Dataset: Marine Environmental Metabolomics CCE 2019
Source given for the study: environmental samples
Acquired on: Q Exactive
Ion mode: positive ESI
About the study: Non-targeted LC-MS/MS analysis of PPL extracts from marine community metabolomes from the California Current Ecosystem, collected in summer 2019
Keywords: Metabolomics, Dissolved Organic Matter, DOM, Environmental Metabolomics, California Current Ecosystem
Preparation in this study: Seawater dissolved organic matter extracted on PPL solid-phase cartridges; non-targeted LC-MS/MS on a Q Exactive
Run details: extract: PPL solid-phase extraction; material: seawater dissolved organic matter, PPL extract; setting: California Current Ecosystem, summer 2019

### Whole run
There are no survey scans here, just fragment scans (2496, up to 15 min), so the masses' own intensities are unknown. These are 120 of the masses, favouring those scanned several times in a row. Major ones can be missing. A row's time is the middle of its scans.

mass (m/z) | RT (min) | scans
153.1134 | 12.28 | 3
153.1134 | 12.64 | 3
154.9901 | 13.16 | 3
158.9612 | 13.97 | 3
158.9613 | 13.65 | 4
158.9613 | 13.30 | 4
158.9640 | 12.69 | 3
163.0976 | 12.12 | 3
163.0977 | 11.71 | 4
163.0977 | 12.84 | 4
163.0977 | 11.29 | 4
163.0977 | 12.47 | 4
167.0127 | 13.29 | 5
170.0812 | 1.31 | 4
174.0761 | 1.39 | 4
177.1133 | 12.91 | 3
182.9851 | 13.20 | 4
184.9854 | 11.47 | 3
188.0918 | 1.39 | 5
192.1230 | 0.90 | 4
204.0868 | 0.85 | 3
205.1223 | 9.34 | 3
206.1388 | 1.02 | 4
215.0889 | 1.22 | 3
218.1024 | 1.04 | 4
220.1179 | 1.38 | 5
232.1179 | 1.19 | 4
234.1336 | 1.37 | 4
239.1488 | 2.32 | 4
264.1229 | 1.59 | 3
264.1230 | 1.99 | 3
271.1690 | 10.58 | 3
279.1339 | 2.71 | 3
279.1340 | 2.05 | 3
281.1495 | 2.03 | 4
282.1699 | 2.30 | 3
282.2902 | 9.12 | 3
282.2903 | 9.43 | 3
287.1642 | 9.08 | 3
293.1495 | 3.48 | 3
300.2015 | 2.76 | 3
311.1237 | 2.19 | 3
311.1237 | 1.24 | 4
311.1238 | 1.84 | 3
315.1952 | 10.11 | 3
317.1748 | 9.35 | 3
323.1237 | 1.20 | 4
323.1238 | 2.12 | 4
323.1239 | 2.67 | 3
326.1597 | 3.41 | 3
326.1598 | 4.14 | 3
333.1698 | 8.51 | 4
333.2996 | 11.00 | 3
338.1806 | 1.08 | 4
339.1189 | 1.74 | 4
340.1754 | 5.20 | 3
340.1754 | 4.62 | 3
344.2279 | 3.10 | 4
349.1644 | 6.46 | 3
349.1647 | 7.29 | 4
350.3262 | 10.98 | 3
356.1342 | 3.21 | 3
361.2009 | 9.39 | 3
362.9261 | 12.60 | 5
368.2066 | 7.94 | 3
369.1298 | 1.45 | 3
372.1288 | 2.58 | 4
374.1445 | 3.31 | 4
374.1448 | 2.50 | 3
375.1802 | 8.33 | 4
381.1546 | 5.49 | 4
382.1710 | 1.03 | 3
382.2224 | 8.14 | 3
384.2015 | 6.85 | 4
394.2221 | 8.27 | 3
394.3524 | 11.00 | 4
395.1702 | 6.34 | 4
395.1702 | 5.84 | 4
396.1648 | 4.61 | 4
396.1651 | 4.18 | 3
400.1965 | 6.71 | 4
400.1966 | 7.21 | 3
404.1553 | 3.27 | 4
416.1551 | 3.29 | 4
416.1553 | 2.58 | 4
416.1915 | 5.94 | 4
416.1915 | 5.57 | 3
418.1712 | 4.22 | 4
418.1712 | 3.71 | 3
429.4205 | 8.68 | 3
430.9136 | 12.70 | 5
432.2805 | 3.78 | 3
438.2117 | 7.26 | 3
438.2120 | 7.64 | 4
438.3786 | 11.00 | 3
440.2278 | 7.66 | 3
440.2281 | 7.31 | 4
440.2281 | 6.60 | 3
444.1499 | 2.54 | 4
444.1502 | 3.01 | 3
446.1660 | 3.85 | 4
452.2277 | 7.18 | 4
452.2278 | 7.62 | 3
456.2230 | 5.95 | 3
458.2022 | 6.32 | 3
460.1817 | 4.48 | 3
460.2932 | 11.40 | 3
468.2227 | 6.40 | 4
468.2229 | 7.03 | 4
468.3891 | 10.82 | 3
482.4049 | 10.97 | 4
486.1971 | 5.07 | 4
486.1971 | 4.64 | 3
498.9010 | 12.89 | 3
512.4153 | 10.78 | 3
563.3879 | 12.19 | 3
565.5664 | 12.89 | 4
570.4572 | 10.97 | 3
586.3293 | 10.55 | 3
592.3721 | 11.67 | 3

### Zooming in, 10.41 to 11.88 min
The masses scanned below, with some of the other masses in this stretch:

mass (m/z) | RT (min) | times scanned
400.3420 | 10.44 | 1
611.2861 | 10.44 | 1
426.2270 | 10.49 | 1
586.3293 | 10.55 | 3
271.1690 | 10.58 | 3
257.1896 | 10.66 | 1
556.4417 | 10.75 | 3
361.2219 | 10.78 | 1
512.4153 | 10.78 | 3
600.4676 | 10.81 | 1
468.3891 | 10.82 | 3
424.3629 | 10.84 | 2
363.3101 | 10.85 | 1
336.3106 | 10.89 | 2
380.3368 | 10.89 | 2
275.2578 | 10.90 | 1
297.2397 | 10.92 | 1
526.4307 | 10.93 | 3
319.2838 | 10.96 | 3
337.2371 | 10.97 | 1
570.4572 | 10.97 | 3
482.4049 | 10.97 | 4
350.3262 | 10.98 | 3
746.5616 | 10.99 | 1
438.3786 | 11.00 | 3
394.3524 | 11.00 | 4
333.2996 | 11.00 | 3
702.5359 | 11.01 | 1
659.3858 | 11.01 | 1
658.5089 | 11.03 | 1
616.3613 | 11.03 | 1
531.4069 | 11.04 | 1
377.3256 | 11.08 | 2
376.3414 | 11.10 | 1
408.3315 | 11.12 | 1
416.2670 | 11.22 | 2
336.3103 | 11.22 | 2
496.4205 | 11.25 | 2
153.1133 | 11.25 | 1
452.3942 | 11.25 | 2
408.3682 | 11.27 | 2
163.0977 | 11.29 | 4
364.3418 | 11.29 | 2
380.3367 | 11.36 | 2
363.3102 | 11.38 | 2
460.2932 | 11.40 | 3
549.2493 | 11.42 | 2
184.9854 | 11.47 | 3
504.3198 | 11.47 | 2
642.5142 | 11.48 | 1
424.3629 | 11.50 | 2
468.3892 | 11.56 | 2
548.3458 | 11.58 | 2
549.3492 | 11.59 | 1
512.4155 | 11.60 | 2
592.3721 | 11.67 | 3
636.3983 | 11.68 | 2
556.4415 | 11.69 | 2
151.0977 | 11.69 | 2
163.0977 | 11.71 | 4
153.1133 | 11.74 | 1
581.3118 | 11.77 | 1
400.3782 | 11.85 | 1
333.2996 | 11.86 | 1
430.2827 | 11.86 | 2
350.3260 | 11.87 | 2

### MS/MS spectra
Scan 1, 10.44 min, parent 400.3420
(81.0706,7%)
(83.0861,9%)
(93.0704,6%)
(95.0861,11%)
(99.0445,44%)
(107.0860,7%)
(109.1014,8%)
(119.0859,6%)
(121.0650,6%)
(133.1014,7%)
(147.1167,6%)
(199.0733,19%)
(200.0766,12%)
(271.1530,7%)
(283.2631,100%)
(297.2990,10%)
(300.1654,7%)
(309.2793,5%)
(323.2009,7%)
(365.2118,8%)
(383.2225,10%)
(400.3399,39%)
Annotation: Ion formula C23H46NO4+; adduct and structure open. (p = 0.96).
Peak formulas, by exact mass:
- 81.0706 C6H9+
- 83.0861 C6H11+
- 93.0704 C7H9+
- 95.0861 C7H11+
- 99.0445 C5H7O2+
- 107.0860 C8H11+
- 109.1014 C8H13+
- 119.0859 C9H11+
- 121.0650 C8H9O+
- 133.1014 C10H13+
- 147.1167 C11H15+
- 283.2631 C18H35O2+
- 309.2793 C20H37O2+
- 400.3399 precursor

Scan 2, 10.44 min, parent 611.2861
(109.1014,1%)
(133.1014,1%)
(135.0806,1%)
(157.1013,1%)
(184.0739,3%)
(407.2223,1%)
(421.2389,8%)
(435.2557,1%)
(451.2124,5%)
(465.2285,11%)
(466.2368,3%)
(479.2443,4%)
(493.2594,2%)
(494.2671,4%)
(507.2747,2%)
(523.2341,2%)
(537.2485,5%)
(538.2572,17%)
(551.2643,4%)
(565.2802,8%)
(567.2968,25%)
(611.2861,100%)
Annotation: Likely formula C35H38N4O6 ([M+H]+, ion C35H39N4O6+). (p = 0.96).
Peak formulas, by exact mass:
- 109.1014 C8H13+
- 133.1014 C10H13+
- 135.0806 C9H11O+
- 157.1013 C12H13+
- 407.2223 C26H31O4+
- 435.2557 C29H31N4+
- 451.2124 C27H31O6+
- 523.2341 C31H31N4O4+
- 567.2968 C34H39N4O4+
- 611.2861 precursor
Candidates for C35H38N4O6 [M+H]+, with the chance of each:
- CCC1=C(C)C2=NC1=CC1=NC(=C(CC(=O)OC)C3=NC(=CC4=NC(=C2)C(CC)=C4C)C(C)C3CCC(=O)O)C(C(=O)O)=C1C (in silico), p=6%
- CCC1c2cc3[nH]c4c(c3C)C(=O)C(C(=O)O)c4c3nc(cc4[nH]c(cc(n2)C1C)c(C(C)=O)c4C)C(C)C3CCC(=O)OC, p=6%
- none of these, p=88%

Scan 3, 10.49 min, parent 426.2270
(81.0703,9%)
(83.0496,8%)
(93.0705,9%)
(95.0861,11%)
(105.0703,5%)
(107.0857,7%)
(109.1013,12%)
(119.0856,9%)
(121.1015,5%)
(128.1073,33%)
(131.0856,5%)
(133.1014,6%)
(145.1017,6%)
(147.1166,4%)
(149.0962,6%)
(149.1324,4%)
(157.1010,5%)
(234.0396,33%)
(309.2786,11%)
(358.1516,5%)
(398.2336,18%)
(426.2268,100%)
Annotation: Best ion formula, uncertain: C25H32NO5+. (p = 0.81).
Peak formulas, by exact mass:
- 81.0703 C6H9+
- 83.0496 C5H7O+
- 93.0705 C7H9+
- 95.0861 C7H11+
- 105.0703 C8H9+
- 107.0857 C8H11+
- 109.1013 C8H13+
- 119.0856 C9H11+
- 121.1015 C9H13+
- 128.1073 C7H14NO+
- 131.0856 C10H11+
- 133.1014 C10H13+
- 145.1017 C11H13+
- 147.1166 C11H15+
- 149.0962 C10H13O+
- 149.1324 C11H17+
- 157.1010 C12H13+
- 234.0396 C11H8NO5+
- 398.2336 C24H32NO4+
- 426.2268 precursor

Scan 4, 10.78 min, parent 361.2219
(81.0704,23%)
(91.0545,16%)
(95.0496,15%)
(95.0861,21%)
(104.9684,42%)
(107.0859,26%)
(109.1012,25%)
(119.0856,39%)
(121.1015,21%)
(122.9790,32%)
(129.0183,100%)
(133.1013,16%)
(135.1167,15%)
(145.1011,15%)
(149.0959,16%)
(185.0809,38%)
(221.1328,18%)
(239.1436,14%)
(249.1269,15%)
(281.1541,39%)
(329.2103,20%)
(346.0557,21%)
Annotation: Likely formula C18H32O7 ([M+H]+, ion C18H33O7+). (p = 0.76).
Peak formulas, by exact mass:
- 81.0704 C6H9+
- 91.0545 C7H7+
- 95.0496 C6H7O+
- 95.0861 C7H11+
- 107.0859 C8H11+
- 109.1012 C8H13+
- 119.0856 C9H11+
- 121.1015 C9H13+
- 129.0183 C5H5O4+
- 133.1013 C10H13+
- 135.1167 C10H15+
- 145.1011 C11H13+
- 149.0959 C10H13O+
- 185.0809 C9H13O4+

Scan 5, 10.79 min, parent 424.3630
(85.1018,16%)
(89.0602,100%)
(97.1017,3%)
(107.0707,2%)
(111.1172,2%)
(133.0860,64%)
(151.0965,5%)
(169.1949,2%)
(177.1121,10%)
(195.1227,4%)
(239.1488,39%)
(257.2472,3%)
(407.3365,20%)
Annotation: Likely Laureth-5, CCCCCCCCCCCCOCCOCCOCCOCCOCCO or a close isomer (C22H46O6, [M+NH4]+). (p = 0.82). Class: Organooxygen compounds.
Peak formulas, by exact mass:
- 85.1018 C6H13+
- 151.0965 C6H15O4+
- 195.1227 C8H19O5+
- 239.1488 C10H23O6+

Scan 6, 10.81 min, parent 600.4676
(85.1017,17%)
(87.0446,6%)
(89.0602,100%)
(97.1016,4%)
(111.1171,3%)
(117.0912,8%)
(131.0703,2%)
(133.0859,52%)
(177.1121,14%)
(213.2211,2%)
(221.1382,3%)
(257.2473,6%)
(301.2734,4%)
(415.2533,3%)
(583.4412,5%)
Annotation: Tentatively CCCCCCCCCCOCC(C)OCC(C)OCCOCCOCCOCCOCCOCCOCCO or a related isomer (C30H62O10, [M+NH4]+). (p = 0.52). Class: Organooxygen compounds.
Peak formulas, by exact mass:
- 85.1017 C6H13+
- 87.0446 C4H7O2+
- 89.0602 C4H9O2+
- 97.1016 C7H13+
- 117.0912 C6H13O2+
- 133.0859 C6H13O3+
- 177.1121 C8H17O4+
Candidates for C30H62O10 [M+NH4]+, with the chance of each:
- CCCCCCCCCCOCC(C)OCC(C)OCCOCCOCCOCCOCCOCCOCCO, p=41%
- Polidocanol, CCCCCCCCCCCCOCCOCCOCCOCCOCCOCCOCCOCCOCCO, p=3%
- none of these, p=56%

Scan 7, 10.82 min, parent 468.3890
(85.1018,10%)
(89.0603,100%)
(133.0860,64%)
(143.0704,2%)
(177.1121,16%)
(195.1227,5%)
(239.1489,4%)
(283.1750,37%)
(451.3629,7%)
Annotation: Likely formula C24H50O7 ([M+NH4]+, ion C24H54NO7+). (p = 0.84). Class: Organooxygen compounds.
Peak formulas, by exact mass:
- 85.1018 C6H13+
- 195.1227 C8H19O5+
- 283.1750 C12H27O7+
- 451.3629 C24H51O7+
Candidates for C24H50O7 [M+NH4]+, with the chance of each:
- Hexaethylene glycol monododecyl ether, CCCCCCCCCCCCOCCOCCOCCOCCOCCOCCO, p=38%
- CCCCCCCCCCC(C)OCCOCCOCCOCCOCCOCCO (in silico), p=5%
- none of these, p=57%

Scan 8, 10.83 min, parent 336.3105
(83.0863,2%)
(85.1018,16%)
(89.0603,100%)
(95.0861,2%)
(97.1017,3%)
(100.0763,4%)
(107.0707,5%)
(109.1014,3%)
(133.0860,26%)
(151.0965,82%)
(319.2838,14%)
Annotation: Likely Triethylene Glycol Monododecyl Ether, CCCCCCCCCCCCOCCOCCOCCO or a close isomer (C18H38O4, [M+NH4]+). (p = 0.72).
Peak formulas, by exact mass:
- 85.1018 C6H13+
- 107.0707 C4H11O3+
- 151.0965 C6H15O4+

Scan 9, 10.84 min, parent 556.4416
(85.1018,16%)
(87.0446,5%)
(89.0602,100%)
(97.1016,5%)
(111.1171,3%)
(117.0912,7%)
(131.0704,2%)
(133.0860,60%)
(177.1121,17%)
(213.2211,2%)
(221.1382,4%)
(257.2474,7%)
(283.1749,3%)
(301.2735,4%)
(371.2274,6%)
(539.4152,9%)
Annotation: Tentatively Octaethylene glycol monododecyl ether, CCCCCCCCCCCCOCCOCCOCCOCCOCCOCCOCCOCCO or a related isomer (C28H58O9, [M+NH4]+). (p = 0.53). Class: Organooxygen compounds.
Peak formulas, by exact mass:
- 85.1018 C6H13+
- 87.0446 C4H7O2+
- 89.0602 C4H9O2+
- 97.1016 C7H13+
- 117.0912 C6H13O2+
- 133.0860 C6H13O3+
- 177.1121 C8H17O4+
- 257.2474 C16H33O2+
- 539.4152 C28H59O9+
Candidates for C28H58O9 [M+NH4]+, with the chance of each:
- Octaethylene glycol monododecyl ether, CCCCCCCCCCCCOCCOCCOCCOCCOCCOCCOCCOCCO, p=35%
- none of these, p=65%

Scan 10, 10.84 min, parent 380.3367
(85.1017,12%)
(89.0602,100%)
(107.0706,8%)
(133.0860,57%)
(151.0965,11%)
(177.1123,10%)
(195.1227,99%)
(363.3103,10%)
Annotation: Tentatively 3,6,9,12-Tetraoxatetracosan-1-ol, CCCCCCCCCCCCOCCOCCOCCOCCO or a related isomer (C20H42O5, [M+NH4]+). (p = 0.69). Class: Organooxygen compounds.
Peak formulas, by exact mass:
- 85.1017 C6H13+
- 107.0706 C4H11O3+
- 151.0965 C6H15O4+
- 195.1227 C8H19O5+

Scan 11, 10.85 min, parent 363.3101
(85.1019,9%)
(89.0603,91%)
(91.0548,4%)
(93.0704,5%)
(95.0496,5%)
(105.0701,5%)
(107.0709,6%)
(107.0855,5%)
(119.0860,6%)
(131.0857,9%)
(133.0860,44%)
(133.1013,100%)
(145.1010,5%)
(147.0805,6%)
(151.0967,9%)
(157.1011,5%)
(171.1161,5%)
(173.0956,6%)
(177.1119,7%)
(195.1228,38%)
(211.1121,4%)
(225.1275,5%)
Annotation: Comes out with scan 10, and together they fit one molecule, C20H42O5, as [M+NH4]+ there and [M+H]+ here. Likely 3,6,9,12-Tetraoxatetracosan-1-ol, CCCCCCCCCCCCOCCOCCOCCOCCO or a close isomer (C20H42O5, [M+H]+). (p = 0.78).
Peak formulas, by exact mass:
- 85.1019 C6H13+
- 91.0548 C7H7+
- 93.0704 C7H9+
- 95.0496 C6H7O+
- 105.0701 C8H9+
- 107.0709 C4H11O3+
- 107.0855 C8H11+
- 119.0860 C9H11+
- 131.0857 C10H11+
- 133.1013 C10H13+
- 145.1010 C11H13+
- 151.0967 C6H15O4+
- 195.1228 C8H19O5+
Candidates for C20H42O5 [M+H]+, with the chance of each:
- 3,6,9,12-Tetraoxatetracosan-1-ol, CCCCCCCCCCCCOCCOCCOCCOCCO, p=23%
- none of these, p=77%

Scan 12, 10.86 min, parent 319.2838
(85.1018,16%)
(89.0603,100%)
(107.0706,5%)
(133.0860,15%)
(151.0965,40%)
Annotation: Elutes with scan 8, and the two masses fit one molecule, C18H38O4, as [M+NH4]+ there and [M+H]+ here. [M+H]+, C18H38O4, CCCCCCCCCCCCOCCOCCOCCO, Triethylene Glycol Monododecyl Ether [level 2] The spectrum does not place double bonds or branches.
Peak formulas, by exact mass:
- 85.1018 C6H13+
- 107.0706 C4H11O3+
- 151.0965 C6H15O4+

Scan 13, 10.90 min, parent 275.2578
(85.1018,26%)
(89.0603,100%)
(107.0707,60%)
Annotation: Likely 2-(2-dodecoxyethoxy)ethanol, CCCCCCCCCCCCOCCOCCO or a close isomer (C16H34O3, [M+H]+). (p = 0.76). Class: Organooxygen compounds.
Peak formulas, by exact mass:
- 85.1018 C6H13+
- 107.0707 C4H11O3+

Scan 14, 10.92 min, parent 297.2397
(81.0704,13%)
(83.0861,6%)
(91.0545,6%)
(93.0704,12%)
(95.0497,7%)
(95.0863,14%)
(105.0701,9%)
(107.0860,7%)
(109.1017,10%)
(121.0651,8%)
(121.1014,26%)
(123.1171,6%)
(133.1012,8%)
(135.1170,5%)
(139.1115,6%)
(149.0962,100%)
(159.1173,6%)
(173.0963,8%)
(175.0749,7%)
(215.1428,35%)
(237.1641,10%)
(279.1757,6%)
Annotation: Appears at about the same time as scan 13, and together they fit one molecule, C16H34O3, as [M+H]+ there and [M+Na]+ here. That would make the ion C16H34NaO3+.

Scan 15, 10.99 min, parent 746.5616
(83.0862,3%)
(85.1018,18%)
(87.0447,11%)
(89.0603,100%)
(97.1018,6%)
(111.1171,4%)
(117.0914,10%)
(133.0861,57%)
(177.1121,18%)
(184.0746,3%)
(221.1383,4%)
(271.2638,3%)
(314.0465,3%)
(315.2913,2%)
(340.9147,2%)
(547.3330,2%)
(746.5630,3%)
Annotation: Tentatively CCCCCCCCCCCCCOCCOCCOCCOCCOCCOCCOCCOCCOCCOCCOCCOCCO or a related isomer (C37H76O13, [M+NH4]+). (p = 0.50).
Peak formulas, by exact mass:
- 85.1018 C6H13+
- 87.0447 C4H7O2+
- 89.0603 C4H9O2+
- 97.1018 C7H13+
- 111.1171 C8H15+
- 117.0914 C6H13O2+
- 133.0861 C6H13O3+
- 177.1121 C8H17O4+
- 746.5630 precursor
Candidates for C37H76O13 [M+NH4]+, with the chance of each:
- CCCCCCCCCCCCCOCCOCCOCCOCCOCCOCCOCCOCCOCCOCCOCCOCCO, p=37%
- CC(C)CCCCCCCCCCOCCOCCOCCOCCOCCOCCOCCOCCOCCOCCOCCOCCO, p=4%
- none of these, p=59%

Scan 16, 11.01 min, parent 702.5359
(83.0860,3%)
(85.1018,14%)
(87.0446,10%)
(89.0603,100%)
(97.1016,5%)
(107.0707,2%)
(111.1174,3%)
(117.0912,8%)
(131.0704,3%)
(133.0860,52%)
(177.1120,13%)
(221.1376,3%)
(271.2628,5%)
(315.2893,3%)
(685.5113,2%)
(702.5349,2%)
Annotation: Likely formula C35H72O12 ([M+NH4]+, ion C35H76NO12+). (p = 0.80).
Peak formulas, by exact mass:
- 85.1018 C6H13+
- 87.0446 C4H7O2+
- 89.0603 C4H9O2+
- 97.1016 C7H13+
- 117.0912 C6H13O2+
- 133.0860 C6H13O3+
- 177.1120 C8H17O4+
- 702.5349 precursor
Candidates for C35H72O12 [M+NH4]+, with the chance of each:
- CCCCCCCCCCCCCOCCOCCOCCOCCOCCOCCOCCOCCOCCOCCOCCO, p=47%
- CC(C)CCCCCCCCCCOCCOCCOCCOCCOCCOCCOCCOCCOCCOCCOCCO, p=4%
- none of these, p=49%

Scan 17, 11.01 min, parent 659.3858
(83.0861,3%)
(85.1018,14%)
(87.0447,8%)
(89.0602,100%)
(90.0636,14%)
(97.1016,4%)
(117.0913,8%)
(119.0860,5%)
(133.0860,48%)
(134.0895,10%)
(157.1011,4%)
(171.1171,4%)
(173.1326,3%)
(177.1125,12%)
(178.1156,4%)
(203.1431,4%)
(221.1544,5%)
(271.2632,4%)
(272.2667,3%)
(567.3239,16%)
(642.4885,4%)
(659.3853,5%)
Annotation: Best ion formula, uncertain: C32H51N8O7+. This spectrum alone may not be enough to confirm it. (p = 0.64).
Peak formulas, by exact mass:
- 85.1018 C6H13+
- 87.0447 C4H7O2+
- 97.1016 C7H13+
- 117.0913 C6H13O2+
- 119.0860 C9H11+
- 157.1011 C12H13+
- 221.1544 C14H21O2+
- 659.3853 precursor
Candidates for C32H50N8O7 [M+H]+, with the chance of each:
- CC(C)CC(NC(=O)C(Cc1cnc[nH]1)NC(=O)C(N)C(C)C)C(=O)N1CCCC1C(=O)N1CCCC1C(=O)N1CCCC1C(=O)O, p=18%
- CCC(C)C(NC(=O)C(Cc1cnc[nH]1)NC(=O)C(N)C(C)C)C(=O)N1CCCC1C(=O)N1CCCC1C(=O)N1CCCC1C(=O)O (in silico), p=3%
- none of these, p=79%

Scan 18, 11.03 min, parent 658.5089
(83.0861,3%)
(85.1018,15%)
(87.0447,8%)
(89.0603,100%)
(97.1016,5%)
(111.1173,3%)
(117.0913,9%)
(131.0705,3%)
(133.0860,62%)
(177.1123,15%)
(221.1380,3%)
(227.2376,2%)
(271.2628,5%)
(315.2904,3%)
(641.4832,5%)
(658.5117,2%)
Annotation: Tentatively C13-Alcohol-10-ethoxylate, CCCCCCCCCCCCCOCCOCCOCCOCCOCCOCCOCCOCCOCCOCCO or a related isomer (C33H68O11, [M+NH4]+). (p = 0.52).
Peak formulas, by exact mass:
- 85.1018 C6H13+
- 87.0447 C4H7O2+
- 89.0603 C4H9O2+
- 97.1016 C7H13+
- 117.0913 C6H13O2+
- 133.0860 C6H13O3+
- 177.1123 C8H17O4+
- 658.5117 precursor
Candidates for C33H68O11 [M+NH4]+, with the chance of each:
- C13-Alcohol-10-ethoxylate, CCCCCCCCCCCCCOCCOCCOCCOCCOCCOCCOCCOCCOCCOCCO, p=41%
- CC(C)CCCCCCCCCCOCCOCCOCCOCCOCCOCCOCCOCCOCCOCCO, p=5%
- none of these, p=54%

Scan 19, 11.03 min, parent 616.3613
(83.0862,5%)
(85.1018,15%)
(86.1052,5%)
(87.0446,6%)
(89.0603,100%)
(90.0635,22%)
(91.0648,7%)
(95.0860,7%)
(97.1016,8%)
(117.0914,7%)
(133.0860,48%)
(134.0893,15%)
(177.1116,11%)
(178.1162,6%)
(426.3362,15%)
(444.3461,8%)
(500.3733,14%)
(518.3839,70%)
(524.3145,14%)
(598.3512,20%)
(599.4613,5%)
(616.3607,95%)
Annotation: Ranked ion formulas (unconfirmed): C31H55NO9P+, score 0.81. If right, neutral C31H54NO9P, [M+H]+. Under C31H55NO9P+: fragments: 598.3512 C31H53NO8P+, 524.3145 C28H47NO6P+, 518.3839 C31H52NO5+, 426.3362 C21H49NO5P+, 117.0914 C6H13O2+, 97.1016 C7H13+, 95.0860 C7H11+, 87.0446 C4H7O2+, 85.1018 C6H13+, 83.0862 C6H11+. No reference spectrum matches.

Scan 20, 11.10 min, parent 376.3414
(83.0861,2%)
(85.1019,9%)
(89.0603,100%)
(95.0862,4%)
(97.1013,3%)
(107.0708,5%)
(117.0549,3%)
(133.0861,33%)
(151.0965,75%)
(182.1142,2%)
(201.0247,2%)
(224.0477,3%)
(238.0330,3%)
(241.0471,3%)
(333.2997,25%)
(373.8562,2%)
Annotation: Likely formula C21H42O4 ([M+NH4]+, ion C21H46NO4+). (p = 0.77).
Peak formulas, by exact mass:
- 85.1019 C6H13+
- 107.0708 C4H11O3+
- 151.0965 C6H15O4+
Candidates, with the chance of each:
- 2-[2-[2-(2-tridecoxyethoxy)ethoxy]ethoxy]ethanamine, CCCCCCCCCCCCCOCCOCCOCCOCCN as [M+H]+, p=13%
- CCCCCC=CCCCCCCCCOCCOCCOCCO as [M+NH4]+ (in silico), p=5%
- none of these, p=82%

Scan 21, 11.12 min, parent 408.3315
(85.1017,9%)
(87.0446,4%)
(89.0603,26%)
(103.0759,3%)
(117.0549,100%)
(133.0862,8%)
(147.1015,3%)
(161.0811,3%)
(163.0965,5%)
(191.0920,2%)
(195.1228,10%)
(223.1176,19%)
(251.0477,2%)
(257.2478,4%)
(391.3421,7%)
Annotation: Likely methyl 2-[2-[2-(2-dodecoxyethoxy)ethoxy]ethoxy]acetate, CCCCCCCCCCCCOCCOCCOCCOCC(=O)OC or a close isomer (C21H42O6, [M+NH4]+). (p = 0.72).
Peak formulas, by exact mass:
- 85.1017 C6H13+
- 117.0549 C5H9O3+
- 163.0965 C7H15O4+
- 195.1228 C8H19O5+
- 223.1176 C9H19O6+

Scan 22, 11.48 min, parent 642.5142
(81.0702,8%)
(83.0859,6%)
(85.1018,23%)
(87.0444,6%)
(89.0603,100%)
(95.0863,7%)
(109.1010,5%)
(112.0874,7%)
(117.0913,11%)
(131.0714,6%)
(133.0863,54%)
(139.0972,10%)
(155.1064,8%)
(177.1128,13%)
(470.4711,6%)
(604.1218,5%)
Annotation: Likely formula C33H68O10 ([M+NH4]+, ion C33H72NO10+). (p = 0.94). Class: Organooxygen compounds.
Peak formulas, by exact mass:
- 81.0702 C6H9+
- 83.0859 C6H11+
- 85.1018 C6H13+
- 87.0444 C4H7O2+
- 89.0603 C4H9O2+
- 95.0863 C7H11+
- 109.1010 C8H13+
- 117.0913 C6H13O2+
- 131.0714 C6H11O3+
- 133.0863 C6H13O3+
- 155.1064 C9H15O2+
- 177.1128 C8H17O4+
Candidates for C33H68O10 [M+NH4]+, with the chance of each:
- CCCCCCCCCCCCCCCOCCOCCOCCOCCOCCOCCOCCOCCOCCO, p=51%
- none of these, p=49%

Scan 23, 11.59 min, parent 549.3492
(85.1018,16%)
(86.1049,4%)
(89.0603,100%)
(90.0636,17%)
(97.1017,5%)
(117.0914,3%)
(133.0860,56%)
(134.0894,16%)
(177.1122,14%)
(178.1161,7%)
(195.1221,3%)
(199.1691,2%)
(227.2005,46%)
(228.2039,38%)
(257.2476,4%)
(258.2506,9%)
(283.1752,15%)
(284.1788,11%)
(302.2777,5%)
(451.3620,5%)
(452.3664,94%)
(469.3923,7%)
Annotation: Fragments with one fitting formula: 133.0860 C6H13O3+, 97.1017 C7H13+, 89.0603 C4H9O2+, 85.1018 C6H13+. Formula: undetermined. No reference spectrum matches.

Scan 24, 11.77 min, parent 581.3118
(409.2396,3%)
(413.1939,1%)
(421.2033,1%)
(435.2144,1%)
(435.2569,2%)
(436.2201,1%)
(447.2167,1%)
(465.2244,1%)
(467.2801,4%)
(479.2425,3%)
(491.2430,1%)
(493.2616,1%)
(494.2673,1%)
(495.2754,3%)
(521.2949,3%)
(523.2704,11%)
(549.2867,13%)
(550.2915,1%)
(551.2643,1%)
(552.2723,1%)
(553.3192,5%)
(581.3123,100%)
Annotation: Precursor loses CO to 553.3192, CH4O to 549.2867. Formula: undetermined. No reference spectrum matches.

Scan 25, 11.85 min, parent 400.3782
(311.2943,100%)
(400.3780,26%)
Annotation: Ion formula C24H50NO3+; adduct and structure open.

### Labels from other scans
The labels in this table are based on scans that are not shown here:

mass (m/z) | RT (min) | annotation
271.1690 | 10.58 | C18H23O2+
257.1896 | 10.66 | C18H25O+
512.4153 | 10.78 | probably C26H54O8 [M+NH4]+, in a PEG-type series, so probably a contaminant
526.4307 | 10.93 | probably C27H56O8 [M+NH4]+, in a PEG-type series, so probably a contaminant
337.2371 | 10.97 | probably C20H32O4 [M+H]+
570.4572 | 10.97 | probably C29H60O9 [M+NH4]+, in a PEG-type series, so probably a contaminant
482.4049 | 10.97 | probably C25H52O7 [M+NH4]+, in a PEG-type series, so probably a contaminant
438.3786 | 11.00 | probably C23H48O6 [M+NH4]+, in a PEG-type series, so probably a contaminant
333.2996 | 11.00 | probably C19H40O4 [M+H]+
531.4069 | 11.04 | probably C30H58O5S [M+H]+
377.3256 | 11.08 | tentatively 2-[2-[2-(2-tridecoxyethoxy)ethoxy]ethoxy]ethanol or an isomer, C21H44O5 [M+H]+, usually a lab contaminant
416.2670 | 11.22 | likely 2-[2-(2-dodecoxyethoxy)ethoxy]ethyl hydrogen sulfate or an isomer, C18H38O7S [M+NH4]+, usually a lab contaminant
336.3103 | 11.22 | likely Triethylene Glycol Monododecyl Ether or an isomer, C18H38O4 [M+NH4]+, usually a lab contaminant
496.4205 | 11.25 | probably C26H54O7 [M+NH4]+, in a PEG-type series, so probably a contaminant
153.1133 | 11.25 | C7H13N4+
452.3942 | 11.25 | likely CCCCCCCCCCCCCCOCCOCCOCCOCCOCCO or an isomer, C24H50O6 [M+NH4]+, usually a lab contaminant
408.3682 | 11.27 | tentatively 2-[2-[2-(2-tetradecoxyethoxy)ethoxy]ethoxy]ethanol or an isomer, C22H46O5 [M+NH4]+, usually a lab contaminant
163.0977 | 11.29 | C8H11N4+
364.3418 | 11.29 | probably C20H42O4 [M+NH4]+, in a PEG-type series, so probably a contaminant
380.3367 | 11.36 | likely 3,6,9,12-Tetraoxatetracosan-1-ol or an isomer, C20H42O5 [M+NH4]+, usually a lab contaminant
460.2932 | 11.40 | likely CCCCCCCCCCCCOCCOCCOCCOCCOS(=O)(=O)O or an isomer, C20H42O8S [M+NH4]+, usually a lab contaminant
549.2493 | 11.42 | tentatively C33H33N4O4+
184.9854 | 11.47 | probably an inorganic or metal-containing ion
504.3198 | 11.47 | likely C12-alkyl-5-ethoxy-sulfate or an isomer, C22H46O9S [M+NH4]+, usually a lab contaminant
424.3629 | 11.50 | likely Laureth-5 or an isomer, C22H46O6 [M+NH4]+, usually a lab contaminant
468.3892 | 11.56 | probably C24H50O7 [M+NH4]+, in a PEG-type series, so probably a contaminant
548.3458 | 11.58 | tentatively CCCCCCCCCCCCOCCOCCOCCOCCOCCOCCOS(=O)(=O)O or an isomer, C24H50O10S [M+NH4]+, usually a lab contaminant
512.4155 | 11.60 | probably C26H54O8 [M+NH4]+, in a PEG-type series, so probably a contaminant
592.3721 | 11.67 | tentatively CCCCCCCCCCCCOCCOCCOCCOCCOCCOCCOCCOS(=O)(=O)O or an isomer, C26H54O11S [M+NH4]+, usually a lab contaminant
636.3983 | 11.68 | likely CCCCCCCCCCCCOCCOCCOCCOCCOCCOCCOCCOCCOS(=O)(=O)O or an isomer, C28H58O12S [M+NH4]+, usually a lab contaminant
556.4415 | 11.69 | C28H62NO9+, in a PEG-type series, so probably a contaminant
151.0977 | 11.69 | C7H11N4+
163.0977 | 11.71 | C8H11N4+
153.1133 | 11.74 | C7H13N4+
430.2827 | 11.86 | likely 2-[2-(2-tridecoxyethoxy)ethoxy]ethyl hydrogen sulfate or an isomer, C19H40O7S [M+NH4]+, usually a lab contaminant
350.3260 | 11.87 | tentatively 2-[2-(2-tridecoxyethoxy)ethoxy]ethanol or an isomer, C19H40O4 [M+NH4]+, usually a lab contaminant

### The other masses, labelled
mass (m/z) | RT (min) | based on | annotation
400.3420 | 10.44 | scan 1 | C23H46NO4+
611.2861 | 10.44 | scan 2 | probably C35H38N4O6 [M+H]+
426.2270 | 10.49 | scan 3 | tentatively C25H32NO5+
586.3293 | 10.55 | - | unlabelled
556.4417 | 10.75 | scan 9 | tentatively Octaethylene glycol monododecyl ether or an isomer, C28H58O9 [M+NH4]+, usually a lab contaminant
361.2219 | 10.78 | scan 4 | probably C18H32O7 [M+H]+
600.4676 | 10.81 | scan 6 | tentatively CCCCCCCCCCOCC(C)OCC(C)OCCOCCOCCOCCOCCOCCOCCO or an isomer, C30H62O10 [M+NH4]+, usually a lab contaminant
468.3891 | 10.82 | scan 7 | probably C24H50O7 [M+NH4]+, in a PEG-type series, so probably a contaminant
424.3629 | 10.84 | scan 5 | likely Laureth-5 or an isomer, C22H46O6 [M+NH4]+, usually a lab contaminant
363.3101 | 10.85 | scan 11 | likely 3,6,9,12-Tetraoxatetracosan-1-ol or an isomer, C20H42O5 [M+H]+, usually a lab contaminant
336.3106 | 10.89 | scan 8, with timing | probably [M+NH4]+ of the molecule that gives 319.2838 (putatively Triethylene Glycol Monododecyl Ether or an isomer), usually a lab contaminant
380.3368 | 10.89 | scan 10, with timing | probably [M+NH4]+ of the molecule that gives 363.3101 (likely 3,6,9,12-Tetraoxatetracosan-1-ol or an isomer), usually a lab contaminant
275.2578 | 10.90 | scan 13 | likely 2-(2-dodecoxyethoxy)ethanol or an isomer, C16H34O3 [M+H]+, usually a lab contaminant
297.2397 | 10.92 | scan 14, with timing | probably [M+Na]+ of the molecule that gives 275.2578 (likely 2-(2-dodecoxyethoxy)ethanol or an isomer), usually a lab contaminant
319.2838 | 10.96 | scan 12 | putatively Triethylene Glycol Monododecyl Ether or an isomer, C18H38O4 [M+H]+, usually a lab contaminant
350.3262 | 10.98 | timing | probably [M+NH4]+ of the molecule that gives 333.2996 (C19H40O4)
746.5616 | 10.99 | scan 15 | tentatively CCCCCCCCCCCCCOCCOCCOCCOCCOCCOCCOCCOCCOCCOCCOCCOCCO or an isomer, C37H76O13 [M+NH4]+, usually a lab contaminant
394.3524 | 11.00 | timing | probably [M+NH4]+ of the molecule that gives 377.3256 (C21H44O5), usually a lab contaminant
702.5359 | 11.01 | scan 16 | probably C35H72O12 [M+NH4]+
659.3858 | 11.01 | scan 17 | tentatively C32H51N8O7+
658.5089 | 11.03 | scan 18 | tentatively C13-Alcohol-10-ethoxylate or an isomer, C33H68O11 [M+NH4]+, usually a lab contaminant
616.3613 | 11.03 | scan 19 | unlabelled
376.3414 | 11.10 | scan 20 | probably C21H42O4 [M+NH4]+
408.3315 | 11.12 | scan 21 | likely methyl 2-[2-[2-(2-dodecoxyethoxy)ethoxy]ethoxy]acetate or an isomer, C21H42O6 [M+NH4]+, usually a lab contaminant
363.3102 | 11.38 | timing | probably [M+H]+ of the molecule that gives 380.3367 (likely 3,6,9,12-Tetraoxatetracosan-1-ol or an isomer), usually a lab contaminant
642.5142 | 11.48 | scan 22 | probably C33H68O10 [M+NH4]+
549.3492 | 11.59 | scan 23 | unlabelled
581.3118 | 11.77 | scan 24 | unlabelled
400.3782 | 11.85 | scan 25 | probably C24H50NO3+
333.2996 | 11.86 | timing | probably [M+H]+ of the molecule that gives 350.3260 (tentatively 2-[2-(2-tridecoxyethoxy)ethoxy]ethanol or an isomer), usually a lab contaminant

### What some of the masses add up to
- At 10.85 min, 2 masses probably come from one molecule, likely 3,6,9,12-Tetraoxatetracosan-1-ol or an isomer (C20H42O5), usually a lab contaminant: 363.3101 [M+H]+ and 380.3368 [M+NH4]+.
- At 10.90 min, 2 masses probably come from one molecule, likely 2-(2-dodecoxyethoxy)ethanol or an isomer (C16H34O3), usually a lab contaminant: 275.2578 [M+H]+ and 297.2397 [M+Na]+.
- At 10.96 min, 2 masses probably come from one molecule, putatively Triethylene Glycol Monododecyl Ether or an isomer (C18H38O4), usually a lab contaminant: 319.2838 [M+H]+ and 336.3106 [M+NH4]+.
- At 11.00 min, 2 masses probably come from one molecule, C19H40O4: 333.2996 [M+H]+ and 350.3262 [M+NH4]+.
- At 11.08 min, 2 masses probably come from one molecule, tentatively 2-[2-[2-(2-tridecoxyethoxy)ethoxy]ethoxy]ethanol or an isomer (C21H44O5), usually a lab contaminant: 377.3256 [M+H]+ and 394.3524 [M+NH4]+.
- At 11.36 min, 2 masses probably come from one molecule, likely 3,6,9,12-Tetraoxatetracosan-1-ol or an isomer (C20H42O5), usually a lab contaminant: 380.3367 [M+NH4]+ and 363.3102 [M+H]+.
- At 11.87 min, 2 masses probably come from one molecule, tentatively 2-[2-(2-tridecoxyethoxy)ethoxy]ethanol or an isomer (C19H40O4), usually a lab contaminant: 350.3260 [M+NH4]+ and 333.2996 [M+H]+.